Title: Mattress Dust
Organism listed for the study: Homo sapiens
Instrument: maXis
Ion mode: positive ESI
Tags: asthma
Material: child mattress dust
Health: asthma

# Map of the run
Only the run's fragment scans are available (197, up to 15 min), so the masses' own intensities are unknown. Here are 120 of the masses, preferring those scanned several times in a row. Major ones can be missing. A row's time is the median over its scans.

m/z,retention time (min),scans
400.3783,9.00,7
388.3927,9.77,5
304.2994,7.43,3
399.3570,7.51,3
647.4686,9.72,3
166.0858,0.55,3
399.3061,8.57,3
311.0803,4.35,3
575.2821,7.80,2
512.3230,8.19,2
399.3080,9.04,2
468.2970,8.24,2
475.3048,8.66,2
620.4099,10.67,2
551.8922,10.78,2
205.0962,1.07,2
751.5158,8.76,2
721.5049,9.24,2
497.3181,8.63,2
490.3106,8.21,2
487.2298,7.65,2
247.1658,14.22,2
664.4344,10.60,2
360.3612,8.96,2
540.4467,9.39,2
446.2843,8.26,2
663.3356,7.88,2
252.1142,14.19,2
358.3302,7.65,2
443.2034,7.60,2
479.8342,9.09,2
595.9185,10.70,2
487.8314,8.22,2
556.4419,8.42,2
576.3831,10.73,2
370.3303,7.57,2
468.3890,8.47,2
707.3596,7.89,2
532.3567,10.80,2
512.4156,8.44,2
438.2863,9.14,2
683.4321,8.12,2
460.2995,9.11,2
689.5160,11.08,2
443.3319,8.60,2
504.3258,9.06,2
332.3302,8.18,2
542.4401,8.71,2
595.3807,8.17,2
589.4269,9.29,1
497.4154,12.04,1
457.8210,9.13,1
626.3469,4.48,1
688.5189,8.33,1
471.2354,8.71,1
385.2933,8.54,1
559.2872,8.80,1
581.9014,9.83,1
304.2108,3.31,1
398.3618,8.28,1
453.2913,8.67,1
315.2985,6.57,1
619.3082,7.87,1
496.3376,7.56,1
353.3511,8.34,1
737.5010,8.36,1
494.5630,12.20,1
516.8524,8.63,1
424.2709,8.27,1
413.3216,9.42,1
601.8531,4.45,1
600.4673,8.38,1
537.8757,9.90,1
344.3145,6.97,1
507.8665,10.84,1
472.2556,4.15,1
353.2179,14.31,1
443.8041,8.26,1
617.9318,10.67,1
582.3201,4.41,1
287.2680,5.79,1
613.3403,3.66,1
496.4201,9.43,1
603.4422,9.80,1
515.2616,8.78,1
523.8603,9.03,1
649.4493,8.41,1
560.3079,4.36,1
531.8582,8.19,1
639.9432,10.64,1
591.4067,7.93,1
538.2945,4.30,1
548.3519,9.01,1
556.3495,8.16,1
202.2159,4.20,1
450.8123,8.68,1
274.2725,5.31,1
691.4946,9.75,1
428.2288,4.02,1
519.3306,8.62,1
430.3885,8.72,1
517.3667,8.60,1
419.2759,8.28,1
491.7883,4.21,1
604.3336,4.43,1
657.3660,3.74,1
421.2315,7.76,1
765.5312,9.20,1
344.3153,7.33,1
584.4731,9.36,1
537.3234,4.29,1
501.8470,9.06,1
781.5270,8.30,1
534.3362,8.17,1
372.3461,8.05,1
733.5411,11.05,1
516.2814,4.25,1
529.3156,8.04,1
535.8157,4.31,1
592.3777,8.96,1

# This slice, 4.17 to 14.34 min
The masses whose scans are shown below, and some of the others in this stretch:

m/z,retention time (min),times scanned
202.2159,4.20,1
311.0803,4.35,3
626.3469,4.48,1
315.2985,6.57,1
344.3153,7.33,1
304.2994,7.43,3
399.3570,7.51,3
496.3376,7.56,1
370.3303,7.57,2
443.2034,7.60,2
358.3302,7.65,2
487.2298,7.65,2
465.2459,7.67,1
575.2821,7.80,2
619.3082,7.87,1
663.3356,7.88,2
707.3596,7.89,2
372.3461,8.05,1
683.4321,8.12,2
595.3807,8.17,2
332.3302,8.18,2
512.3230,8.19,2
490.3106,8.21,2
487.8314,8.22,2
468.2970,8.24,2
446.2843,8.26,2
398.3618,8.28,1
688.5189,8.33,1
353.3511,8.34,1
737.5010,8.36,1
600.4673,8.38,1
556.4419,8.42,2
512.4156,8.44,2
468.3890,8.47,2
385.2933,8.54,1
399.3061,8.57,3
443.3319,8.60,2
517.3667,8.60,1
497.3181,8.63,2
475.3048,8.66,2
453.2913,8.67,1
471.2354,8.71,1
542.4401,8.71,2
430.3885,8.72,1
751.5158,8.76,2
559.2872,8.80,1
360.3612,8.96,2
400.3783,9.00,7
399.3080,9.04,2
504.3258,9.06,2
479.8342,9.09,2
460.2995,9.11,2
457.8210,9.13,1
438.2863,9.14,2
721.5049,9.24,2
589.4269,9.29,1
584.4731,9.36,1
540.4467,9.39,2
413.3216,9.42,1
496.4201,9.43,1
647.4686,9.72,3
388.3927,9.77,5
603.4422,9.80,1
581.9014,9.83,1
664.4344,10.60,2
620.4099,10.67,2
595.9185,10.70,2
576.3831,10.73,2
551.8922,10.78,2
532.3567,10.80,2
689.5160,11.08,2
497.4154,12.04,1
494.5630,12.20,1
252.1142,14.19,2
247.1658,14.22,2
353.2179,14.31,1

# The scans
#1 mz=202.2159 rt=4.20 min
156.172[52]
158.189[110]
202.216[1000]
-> Likely formula C12H27NO ([M+H]+, ion C12H28NO+). A better scan would help confirm this. (p = 0.71).
Peaks:
  m/z 158.189 C10H24N+ (loss of C2H4O)
  m/z 202.216 C12H28NO+ (precursor)

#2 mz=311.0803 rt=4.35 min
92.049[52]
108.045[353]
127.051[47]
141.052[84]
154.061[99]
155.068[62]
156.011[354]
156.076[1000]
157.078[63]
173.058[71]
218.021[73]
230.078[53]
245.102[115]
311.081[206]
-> [M+H]+ of C12H14N4O4S, probably Sulfadimethoxine, COc1cc(NS(=O)(=O)c2ccc(N)cc2)nc(OC)n1. (p = 0.78). Likely class: Benzene and substituted derivatives.
Ranked candidates for C12H14N4O4S [M+H]+:
  Sulfadimethoxine, COc1cc(NS(=O)(=O)c2ccc(N)cc2)nc(OC)n1 (78%)
  sulphamoprine, COc1cc(OC)nc(NS(=O)(=O)c2ccc(N)cc2)n1 (9%)
  Sulfadoxine, COc1ncnc(NS(=O)(=O)c2ccc(N)cc2)c1OC (5%)
  other (8%)
Peaks:
  m/z 92.049 C6H6N+
  m/z 108.045 C6H6NO+
  m/z 127.051 C5H7N2O2+
  m/z 154.061 C6H8N3O2+
  m/z 156.011 C6H6NO2S+
  m/z 156.076 C6H10N3O2+
  m/z 245.102 C12H13N4O2+ (loss of H2O2S)
  m/z 311.081 C12H15N4O4S+ (precursor)

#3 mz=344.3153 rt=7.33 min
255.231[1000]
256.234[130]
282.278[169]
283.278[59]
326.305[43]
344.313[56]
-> Ion formula probably C20H42NO3+. (p = 0.74).
Peaks:
  m/z 255.231 C16H31O2+ (loss of C4H11NO)
  m/z 282.278 C18H36NO+ (loss of C2H6O2)
  m/z 326.305 C20H40NO2+ (loss of H2O)
  m/z 344.313 C20H42NO3+ (precursor)

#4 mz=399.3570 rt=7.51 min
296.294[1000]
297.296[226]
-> Likely pendecamaine, CCCCCCCCCCCCCCCC(=O)NCCC[N+](C)(C)CC(=O)[O-] or a close isomer (C23H46N2O3, [M+H]+). (p = 0.80). Likely class: Carboxylic acids and derivatives.
Peaks:
  m/z 296.294 C19H38NO+

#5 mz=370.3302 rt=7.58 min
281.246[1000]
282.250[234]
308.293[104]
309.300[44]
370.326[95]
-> Likely formula C22H44NO3 ([M]+, ion C22H44NO3+). (p = 0.80).
Ranked candidates for C22H44NO3 [M]+:
  CCCCCCC=CCCCCCCCC(=O)OCC[N+](C)(C)CCO (in silico) (19%)
  other (81%)
Peaks:
  m/z 281.246 C18H33O2+ (loss of C4H11NO)
  m/z 308.293 C20H38NO+ (loss of C2H6O2)

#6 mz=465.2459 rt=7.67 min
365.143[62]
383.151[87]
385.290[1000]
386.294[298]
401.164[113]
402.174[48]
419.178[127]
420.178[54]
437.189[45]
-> [M+Na]+ of C20H42O8S; a weak lead is CCCCCCCCCCCCOCCOCCOCCOCCOS(=O)(=O)O or something close to it. (p = 0.65).
Peaks:
  m/z 385.290 C20H42NaO5+ (loss of SO3)

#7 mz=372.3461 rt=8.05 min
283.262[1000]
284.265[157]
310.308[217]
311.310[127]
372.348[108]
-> Likely formula C22H45NO3 ([M+H]+, ion C22H46NO3+). (p = 0.82).
Ranked candidates for C22H46NO3 [M]+:
  2-hexadecanoyloxyethyl-(2-hydroxyethyl)-dimethylazanium, CCCCCCCCCCCCCCCC(=O)OCC[N+](C)(C)CCO (11%)
  other (89%)
Peaks:
  m/z 283.262 C18H35O2+ (loss of C4H11NO)
  m/z 310.308 C20H40NO+ (loss of C2H6O2)
  m/z 372.348 C22H46NO3+ (precursor)

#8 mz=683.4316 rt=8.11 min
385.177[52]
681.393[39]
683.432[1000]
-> Ion formula probably C37H63O11+. A better scan would help confirm this.

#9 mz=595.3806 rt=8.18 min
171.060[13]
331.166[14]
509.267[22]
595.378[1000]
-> Ion formula probably C33H55O9+. A better scan would help confirm this.

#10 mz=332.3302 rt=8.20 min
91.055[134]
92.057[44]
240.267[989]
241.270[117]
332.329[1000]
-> [M]+ of C23H42N; a weak lead is dodecyl-[(4-ethylphenyl)methyl]-dimethylazanium, CCCCCCCCCCCC[N+](C)(C)Cc1ccc(CC)cc1 or something close to it. A better scan would help confirm this. (p = 0.54).
Peaks:
  m/z 91.055 C7H7+
  m/z 240.267 C16H34N+ (loss of C7H8)
  m/z 332.329 C23H42N+ (precursor)

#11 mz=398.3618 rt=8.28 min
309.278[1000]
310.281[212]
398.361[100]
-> [M]+ of C24H48NO3; a weak lead is CCCCCCCCC=CCCCCCCCC(=O)OCC[N+](C)(C)CCO or something close to it. (p = 0.58). Likely class: Fatty Acyls.
Peaks:
  m/z 309.278 C20H37O2+ (loss of C4H11NO)
  m/z 398.361 C24H48NO3+ (precursor)

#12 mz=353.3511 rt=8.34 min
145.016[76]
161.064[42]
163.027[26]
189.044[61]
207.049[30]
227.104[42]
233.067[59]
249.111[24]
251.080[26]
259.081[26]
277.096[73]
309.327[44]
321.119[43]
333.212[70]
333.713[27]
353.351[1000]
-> Ion formula probably C22H45N2O+.

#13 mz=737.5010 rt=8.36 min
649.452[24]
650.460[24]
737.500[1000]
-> Ion formula probably C46H65N4O4+. (p = 0.51).
Ranked candidates for C46H64N4O4 [M+H]+:
  CCOC(=O)CCc1c2nc(c(CCC(=O)OCC)c3[nH]c(cc4nc(cc5[nH]c1c(CC)c5CC)C(CC)C4CC)c(CC)c3CC)C(CC)=C2CC (22%)
  CCOC(=O)CCc1c2nc(cc3[nH]c(c(CCC(=O)OCC)c4nc(cc5[nH]c1c(CC)c5CC)C(CC)C4CC)c(CC)c3CC)C(CC)=C2CC (18%)
  other (60%)
Peaks:
  m/z 649.452 C42H57N4O2+ (loss of C4H8O2)
  m/z 737.500 C46H65N4O4+ (precursor)

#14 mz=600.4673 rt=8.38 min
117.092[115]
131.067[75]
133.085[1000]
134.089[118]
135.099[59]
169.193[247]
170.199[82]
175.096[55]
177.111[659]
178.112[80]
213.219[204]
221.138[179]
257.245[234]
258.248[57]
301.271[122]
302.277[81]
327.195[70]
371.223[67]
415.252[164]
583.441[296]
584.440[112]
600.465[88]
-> [M+NH4]+ of C30H62O10; a weak lead is Polidocanol, CCCCCCCCCCCCOCCOCCOCCOCCOCCOCCOCCOCCOCCO or something close to it. (p = 0.58).
Peaks:
  m/z 117.092 C6H13O2+
  m/z 133.085 C6H13O3+
  m/z 175.096 C8H15O4+
  m/z 213.219 C14H29O+
  m/z 221.138 C10H21O5+
  m/z 257.245 C16H33O2+
  m/z 301.271 C18H37O3+
  m/z 371.223 C16H35O9+
  m/z 415.252 C18H39O10+
  m/z 583.441 C30H63O10+ (loss of NH3)
  m/z 584.440 C29H62NO10+ (loss of CH4)
  m/z 600.465 C30H66NO10+ (precursor)

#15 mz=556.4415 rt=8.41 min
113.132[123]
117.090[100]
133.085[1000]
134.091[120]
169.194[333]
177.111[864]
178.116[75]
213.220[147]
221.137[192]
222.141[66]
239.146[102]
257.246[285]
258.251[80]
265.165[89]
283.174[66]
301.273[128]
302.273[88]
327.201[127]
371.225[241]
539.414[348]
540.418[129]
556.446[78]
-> [M+NH4]+ of C28H58O9; a weak lead is Octaethylene glycol monododecyl ether, CCCCCCCCCCCCOCCOCCOCCOCCOCCOCCOCCOCCO or something close to it. (p = 0.60). Likely class: Organooxygen compounds.
Peaks:
  m/z 113.132 C8H17+
  m/z 117.090 C6H13O2+
  m/z 133.085 C6H13O3+
  m/z 169.194 C12H25+
  m/z 213.220 C14H29O+
  m/z 221.137 C10H21O5+
  m/z 239.146 C17H19O+
  m/z 257.246 C16H33O2+
  m/z 265.165 C12H25O6+
  m/z 283.174 C12H27O7+
  m/z 301.273 C18H37O3+
  m/z 327.201 C14H31O8+
  m/z 371.225 C16H35O9+
  m/z 539.414 C28H59O9+ (loss of NH3)
  m/z 556.446 C28H62NO9+ (precursor)

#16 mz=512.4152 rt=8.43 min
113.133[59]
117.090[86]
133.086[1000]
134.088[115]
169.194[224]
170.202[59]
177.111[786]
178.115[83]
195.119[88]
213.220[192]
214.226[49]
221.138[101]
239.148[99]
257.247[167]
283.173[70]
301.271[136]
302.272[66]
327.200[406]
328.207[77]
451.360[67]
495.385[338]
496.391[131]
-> [M+NH4]+ of C26H54O8; a weak lead is Dodecylheptaglycol, CCCCCCCCCCCCOCCOCCOCCOCCOCCOCCOCCO or something close to it. (p = 0.64). Likely class: Organooxygen compounds.
Peaks:
  m/z 113.133 C8H17+
  m/z 117.090 C6H13O2+
  m/z 133.086 C6H13O3+
  m/z 169.194 C12H25+
  m/z 213.220 C14H29O+
  m/z 221.138 C10H21O5+
  m/z 239.148 C10H23O6+
  m/z 257.247 C16H33O2+
  m/z 283.173 C12H27O7+
  m/z 327.200 C14H31O8+
  m/z 451.360 C24H51O7+ (loss of C2H7NO)
  m/z 495.385 C26H55O8+ (loss of NH3)

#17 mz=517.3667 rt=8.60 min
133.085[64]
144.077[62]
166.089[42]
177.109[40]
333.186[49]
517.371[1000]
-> [M+Na]+ of C26H54O8; a weak lead is Dodecylheptaglycol, CCCCCCCCCCCCOCCOCCOCCOCCOCCOCCOCCO or something close to it. This ion alone may not settle the call. (p = 0.51).
Peaks:
  m/z 133.085 C6H13O3+
  m/z 333.186 C14H30NaO7+
  m/z 517.371 C26H54NaO8+ (precursor)

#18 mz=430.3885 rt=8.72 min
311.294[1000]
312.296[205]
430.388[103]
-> [M]+ of C25H52NO4; a weak lead is bis(2-hydroxyethyl)-methyl-(2-octadecanoyloxyethyl)azanium, CCCCCCCCCCCCCCCCCC(=O)OCC[N+](C)(CCO)CCO or something close to it. (p = 0.62).
Peaks:
  m/z 311.294 C20H39O2+
  m/z 430.388 C25H52NO4+ (precursor)

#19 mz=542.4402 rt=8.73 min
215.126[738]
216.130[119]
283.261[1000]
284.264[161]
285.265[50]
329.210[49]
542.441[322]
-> Ion formula probably C31H60NO6+. (p = 0.67).
Ranked candidates for C31H60NO6 [M]+:
  CCCCCCCCCCCCCCCC(=O)OCC[N+](C)(C)CCOC(=O)CCCCCCCC(=O)O (in silico) (15%)
  other (85%)
Peaks:
  m/z 215.126 C11H19O4+
  m/z 283.261 C18H35O2+
  m/z 542.441 C31H60NO6+ (precursor)

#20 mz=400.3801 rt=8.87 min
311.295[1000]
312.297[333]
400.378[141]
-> [M]+ of C24H50NO3; a weak lead is 2-hydroxyethyl-dimethyl-(2-octadecanoyloxyethyl)azanium, CCCCCCCCCCCCCCCCCC(=O)OCC[N+](C)(C)CCO or something close to it. (p = 0.59).
Peaks:
  m/z 311.295 C20H39O2+ (loss of C4H11NO)
  m/z 400.378 C24H50NO3+ (precursor)

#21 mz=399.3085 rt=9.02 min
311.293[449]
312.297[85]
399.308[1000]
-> [M+Na]+ of C21H44O5; a weak lead is 2-[2-[2-(2-tridecan-7-yloxyethoxy)ethoxy]ethoxy]ethanol, CCCCCCC(CCCCCC)OCCOCCOCCOCCO or something close to it. This ion alone may not settle the call. (p = 0.51).
Peaks:
  m/z 311.293 C20H39O2+
  m/z 399.308 C21H44NaO5+ (precursor)

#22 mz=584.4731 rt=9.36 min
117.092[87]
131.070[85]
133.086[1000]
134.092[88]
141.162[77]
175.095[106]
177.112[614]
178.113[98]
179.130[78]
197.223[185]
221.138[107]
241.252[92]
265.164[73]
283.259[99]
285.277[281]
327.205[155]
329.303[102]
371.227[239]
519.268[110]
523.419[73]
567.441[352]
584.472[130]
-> [M+NH4]+ of C30H62O9; a weak lead is CCCCCCCCCCCCCCOCCOCCOCCOCCOCCOCCOCCOCCO or something close to it. (p = 0.51). Likely class: Organooxygen compounds.
Peaks:
  m/z 117.092 C6H13O2+
  m/z 131.070 C6H11O3+
  m/z 133.086 C6H13O3+
  m/z 141.162 C10H21+
  m/z 175.095 C8H15O4+
  m/z 221.138 C10H21O5+
  m/z 241.252 C16H33O+
  m/z 265.164 C12H25O6+
  m/z 285.277 C18H37O2+
  m/z 327.205 C14H31O8+
  m/z 371.227 C16H35O9+
  m/z 523.419 C28H59O8+ (loss of C2H7NO)
  m/z 567.441 C30H63O9+ (loss of NH3)
  m/z 584.472 C30H66NO9+ (precursor)

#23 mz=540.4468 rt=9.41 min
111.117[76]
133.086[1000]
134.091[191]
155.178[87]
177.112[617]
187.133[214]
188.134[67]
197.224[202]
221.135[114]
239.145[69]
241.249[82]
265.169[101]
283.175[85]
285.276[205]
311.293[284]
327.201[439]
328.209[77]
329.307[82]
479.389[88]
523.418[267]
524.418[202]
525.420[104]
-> Ion formula probably C28H62NO8+. (p = 0.90). Likely class: Organooxygen compounds. A better scan would help confirm this.
Peaks:
  m/z 111.117 C8H15+
  m/z 155.178 C11H23+
  m/z 187.133 C10H19O3+
  m/z 197.224 C14H29+
  m/z 283.175 C12H27O7+
  m/z 285.276 C18H37O2+
  m/z 327.201 C14H31O8+
  m/z 479.389 C26H55O7+ (loss of C2H7NO)
  m/z 523.418 C28H59O8+ (loss of NH3)
  m/z 524.418 C27H58NO8+ (loss of CH4)

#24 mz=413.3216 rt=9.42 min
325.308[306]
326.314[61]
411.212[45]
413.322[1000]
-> [M+Na]+ of C22H46O5; a weak lead is 2-[2-[2-(2-tetradecoxyethoxy)ethoxy]ethoxy]ethanol, CCCCCCCCCCCCCCOCCOCCOCCOCCO or something close to it. This ion alone may not settle the call. (p = 0.50).
Peaks:
  m/z 325.308 C21H41O2+
  m/z 413.322 C22H46NaO5+ (precursor)

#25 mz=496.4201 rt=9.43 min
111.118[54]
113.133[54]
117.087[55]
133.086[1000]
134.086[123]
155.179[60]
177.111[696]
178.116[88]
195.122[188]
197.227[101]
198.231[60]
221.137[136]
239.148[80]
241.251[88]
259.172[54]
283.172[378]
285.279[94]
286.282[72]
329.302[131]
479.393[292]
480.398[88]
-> Likely formula C26H54O7 ([M+NH4]+, ion C26H58NO7+). (p = 0.85). Likely class: Organooxygen compounds. A better scan would help confirm this.
Ranked candidates for C26H54O7 [M+NH4]+:
  3,6,9,12,15,18-Hexaoxadotriacontan-1-ol, CCCCCCCCCCCCCCOCCOCCOCCOCCOCCOCCO (35%)
  CCCCCCCCCCCCC(C)OCCOCCOCCOCCOCCOCCO (in silico) (6%)
  other (59%)
Peaks:
  m/z 111.118 C8H15+
  m/z 113.133 C8H17+
  m/z 155.179 C11H23+
  m/z 195.122 C8H19O5+
  m/z 197.227 C14H29+
  m/z 239.148 C10H23O6+
  m/z 241.251 C16H33O+
  m/z 283.172 C12H27O7+
  m/z 479.393 C26H55O7+ (loss of NH3)

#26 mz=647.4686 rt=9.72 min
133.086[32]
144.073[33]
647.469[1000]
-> Composition C33H68NaO10+; not identified further. This ion alone may not settle the call.

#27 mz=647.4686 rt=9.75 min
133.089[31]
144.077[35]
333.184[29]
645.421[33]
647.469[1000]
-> Composition C33H68NaO10+; not identified further. This ion alone may not settle the call.

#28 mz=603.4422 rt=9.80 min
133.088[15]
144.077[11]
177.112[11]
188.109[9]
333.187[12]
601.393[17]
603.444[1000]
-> Ion formula probably C31H64NaO9+. A better scan would help confirm this.

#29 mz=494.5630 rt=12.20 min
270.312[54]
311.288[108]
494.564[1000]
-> Composition C34H72N+; not identified further. A better scan would help confirm this.

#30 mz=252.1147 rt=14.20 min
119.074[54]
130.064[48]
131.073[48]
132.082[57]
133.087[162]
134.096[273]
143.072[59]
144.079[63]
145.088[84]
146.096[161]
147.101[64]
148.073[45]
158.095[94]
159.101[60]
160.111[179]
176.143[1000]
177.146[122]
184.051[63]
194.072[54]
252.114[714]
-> Ranked ion formulas (unconfirmed): C14H19ClNO+ 0.32. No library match.

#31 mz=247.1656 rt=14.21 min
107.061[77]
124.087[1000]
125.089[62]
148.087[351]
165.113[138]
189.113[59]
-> Ion formula probably C12H19N6+. (p = 0.74).
Peaks:
  m/z 107.061 C6H7N2+
  m/z 124.087 C6H10N3+
  m/z 148.087 C8H10N3+ (loss of C4H9N3)
  m/z 165.113 C8H13N4+ (loss of C4H6N2)
  m/z 189.113 C10H13N4+ (loss of C2H6N2)

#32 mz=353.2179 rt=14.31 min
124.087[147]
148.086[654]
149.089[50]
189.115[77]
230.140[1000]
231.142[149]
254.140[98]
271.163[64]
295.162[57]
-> Ranked ion formulas (unconfirmed): C17H29N4O4+ 0.21. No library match.

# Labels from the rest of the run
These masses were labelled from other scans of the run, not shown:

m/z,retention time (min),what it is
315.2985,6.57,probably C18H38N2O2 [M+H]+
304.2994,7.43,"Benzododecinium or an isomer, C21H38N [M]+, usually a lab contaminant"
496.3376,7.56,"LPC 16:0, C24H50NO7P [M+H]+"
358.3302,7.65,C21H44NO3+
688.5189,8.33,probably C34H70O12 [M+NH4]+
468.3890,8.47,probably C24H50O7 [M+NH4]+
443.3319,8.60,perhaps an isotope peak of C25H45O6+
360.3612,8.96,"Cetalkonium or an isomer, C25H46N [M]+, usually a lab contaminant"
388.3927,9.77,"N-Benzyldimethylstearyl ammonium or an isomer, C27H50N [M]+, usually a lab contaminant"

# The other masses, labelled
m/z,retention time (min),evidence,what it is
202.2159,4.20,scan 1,probably C12H27NO [M+H]+
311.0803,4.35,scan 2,"likely Sulfadimethoxine, C12H14N4O4S [M+H]+, often an added standard"
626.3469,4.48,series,"probably a PEG-type polymer or detergent, in a series with steps of C2H4O"
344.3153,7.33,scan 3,tentatively C20H42NO3+
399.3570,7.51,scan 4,"likely pendecamaine or an isomer, C23H46N2O3 [M+H]+, usually a lab contaminant"
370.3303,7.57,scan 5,probably C22H44NO3 [M]+
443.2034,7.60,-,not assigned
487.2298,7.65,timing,"probably [M+2Na-H]+ of the molecule that gives 465.2459 (tentatively CCCCCCCCCCCCOCCOCCOCCOCCOS(=O)(=O)O or an isomer), usually a lab contaminant"
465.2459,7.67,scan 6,"tentatively CCCCCCCCCCCCOCCOCCOCCOCCOS(=O)(=O)O or an isomer, C20H42O8S [M+Na]+, usually a lab contaminant"
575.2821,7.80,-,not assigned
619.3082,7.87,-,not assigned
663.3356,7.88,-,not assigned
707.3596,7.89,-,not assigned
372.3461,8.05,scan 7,probably C22H45NO3 [M+H]+
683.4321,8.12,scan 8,tentatively C37H63O11+
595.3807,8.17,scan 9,tentatively C33H55O9+
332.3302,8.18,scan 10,"tentatively dodecyl-[(4-ethylphenyl)methyl]-dimethylazanium or an isomer, C23H42N [M]+, usually a lab contaminant"
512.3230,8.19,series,"probably a PEG-type polymer or detergent, in a series with steps of C2H4O"
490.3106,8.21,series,"probably a PEG-type polymer or detergent, in a series with steps of C2H4O"
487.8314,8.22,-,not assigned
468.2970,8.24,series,"probably a PEG-type polymer or detergent, in a series with steps of C2H4O"
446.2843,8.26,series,"probably a PEG-type polymer or detergent, in a series with steps of C2H4O"
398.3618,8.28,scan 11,"tentatively CCCCCCCCC=CCCCCCCCC(=O)OCC[N+](C)(C)CCO or an isomer, C24H48NO3 [M]+, usually a lab contaminant"
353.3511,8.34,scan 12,tentatively C22H45N2O+
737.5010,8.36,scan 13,tentatively C46H65N4O4+
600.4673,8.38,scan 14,"tentatively Polidocanol or an isomer, C30H62O10 [M+NH4]+, usually a lab contaminant"
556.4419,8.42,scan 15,"tentatively Octaethylene glycol monododecyl ether or an isomer, C28H58O9 [M+NH4]+, usually a lab contaminant"
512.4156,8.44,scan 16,"tentatively Dodecylheptaglycol or an isomer, C26H54O8 [M+NH4]+, usually a lab contaminant"
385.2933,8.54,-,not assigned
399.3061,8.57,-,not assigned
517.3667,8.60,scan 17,"tentatively Dodecylheptaglycol or an isomer, C26H54O8 [M+Na]+, usually a lab contaminant"
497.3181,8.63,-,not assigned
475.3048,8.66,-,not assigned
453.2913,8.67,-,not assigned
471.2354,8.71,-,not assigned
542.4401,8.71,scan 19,tentatively C31H60NO6+
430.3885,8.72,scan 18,"tentatively bis(2-hydroxyethyl)-methyl-(2-octadecanoyloxyethyl)azanium or an isomer, C25H52NO4 [M]+, usually a lab contaminant"
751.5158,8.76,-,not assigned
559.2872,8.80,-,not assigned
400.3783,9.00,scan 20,"tentatively 2-hydroxyethyl-dimethyl-(2-octadecanoyloxyethyl)azanium or an isomer, C24H50NO3 [M]+, usually a lab contaminant"
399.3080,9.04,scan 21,"tentatively 2-[2-[2-(2-tridecan-7-yloxyethoxy)ethoxy]ethoxy]ethanol or an isomer, C21H44O5 [M+Na]+, usually a lab contaminant"
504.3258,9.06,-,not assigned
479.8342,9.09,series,"probably a PEG-type polymer or detergent, in a series with steps of C2H4O"
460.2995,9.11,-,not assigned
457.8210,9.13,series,"probably a PEG-type polymer or detergent, in a series with steps of C2H4O"
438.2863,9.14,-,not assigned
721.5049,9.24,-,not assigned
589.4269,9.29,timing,"probably [M+Na]+ of the molecule that gives 584.4731 (tentatively CCCCCCCCCCCCCCOCCOCCOCCOCCOCCOCCOCCOCCO or an isomer), usually a lab contaminant"
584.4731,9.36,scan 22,"tentatively CCCCCCCCCCCCCCOCCOCCOCCOCCOCCOCCOCCOCCO or an isomer, C30H62O9 [M+NH4]+, usually a lab contaminant"
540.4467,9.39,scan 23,tentatively C28H62NO8+
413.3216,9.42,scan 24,"tentatively 2-[2-[2-(2-tetradecoxyethoxy)ethoxy]ethoxy]ethanol or an isomer, C22H46O5 [M+Na]+, usually a lab contaminant"
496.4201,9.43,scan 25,probably C26H54O7 [M+NH4]+
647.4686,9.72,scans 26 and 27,probably C33H68NaO10+
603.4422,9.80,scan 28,tentatively C31H64NaO9+
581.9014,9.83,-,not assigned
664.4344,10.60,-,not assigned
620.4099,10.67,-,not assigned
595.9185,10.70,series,"probably a PEG-type polymer or detergent, in a series with steps of C2H4O"
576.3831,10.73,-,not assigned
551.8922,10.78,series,"probably a PEG-type polymer or detergent, in a series with steps of C2H4O"
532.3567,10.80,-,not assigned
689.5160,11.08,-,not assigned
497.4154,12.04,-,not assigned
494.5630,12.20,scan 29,probably C34H72N+
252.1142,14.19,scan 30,not assigned
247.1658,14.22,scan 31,tentatively C12H19N6+
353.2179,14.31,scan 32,not assigned

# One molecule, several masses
- At 7.67 min, 2 masses probably come from one molecule, tentatively CCCCCCCCCCCCOCCOCCOCCOCCOS(=O)(=O)O or an isomer (C20H42O8S), usually a lab contaminant: 465.2459 [M+Na]+ and 487.2298 [M+2Na-H]+.
- At 9.36 min, 2 masses probably come from one molecule, tentatively CCCCCCCCCCCCCCOCCOCCOCCOCCOCCOCCOCCOCCO or an isomer (C30H62O9), usually a lab contaminant: 584.4731 [M+NH4]+ and 589.4269 [M+Na]+.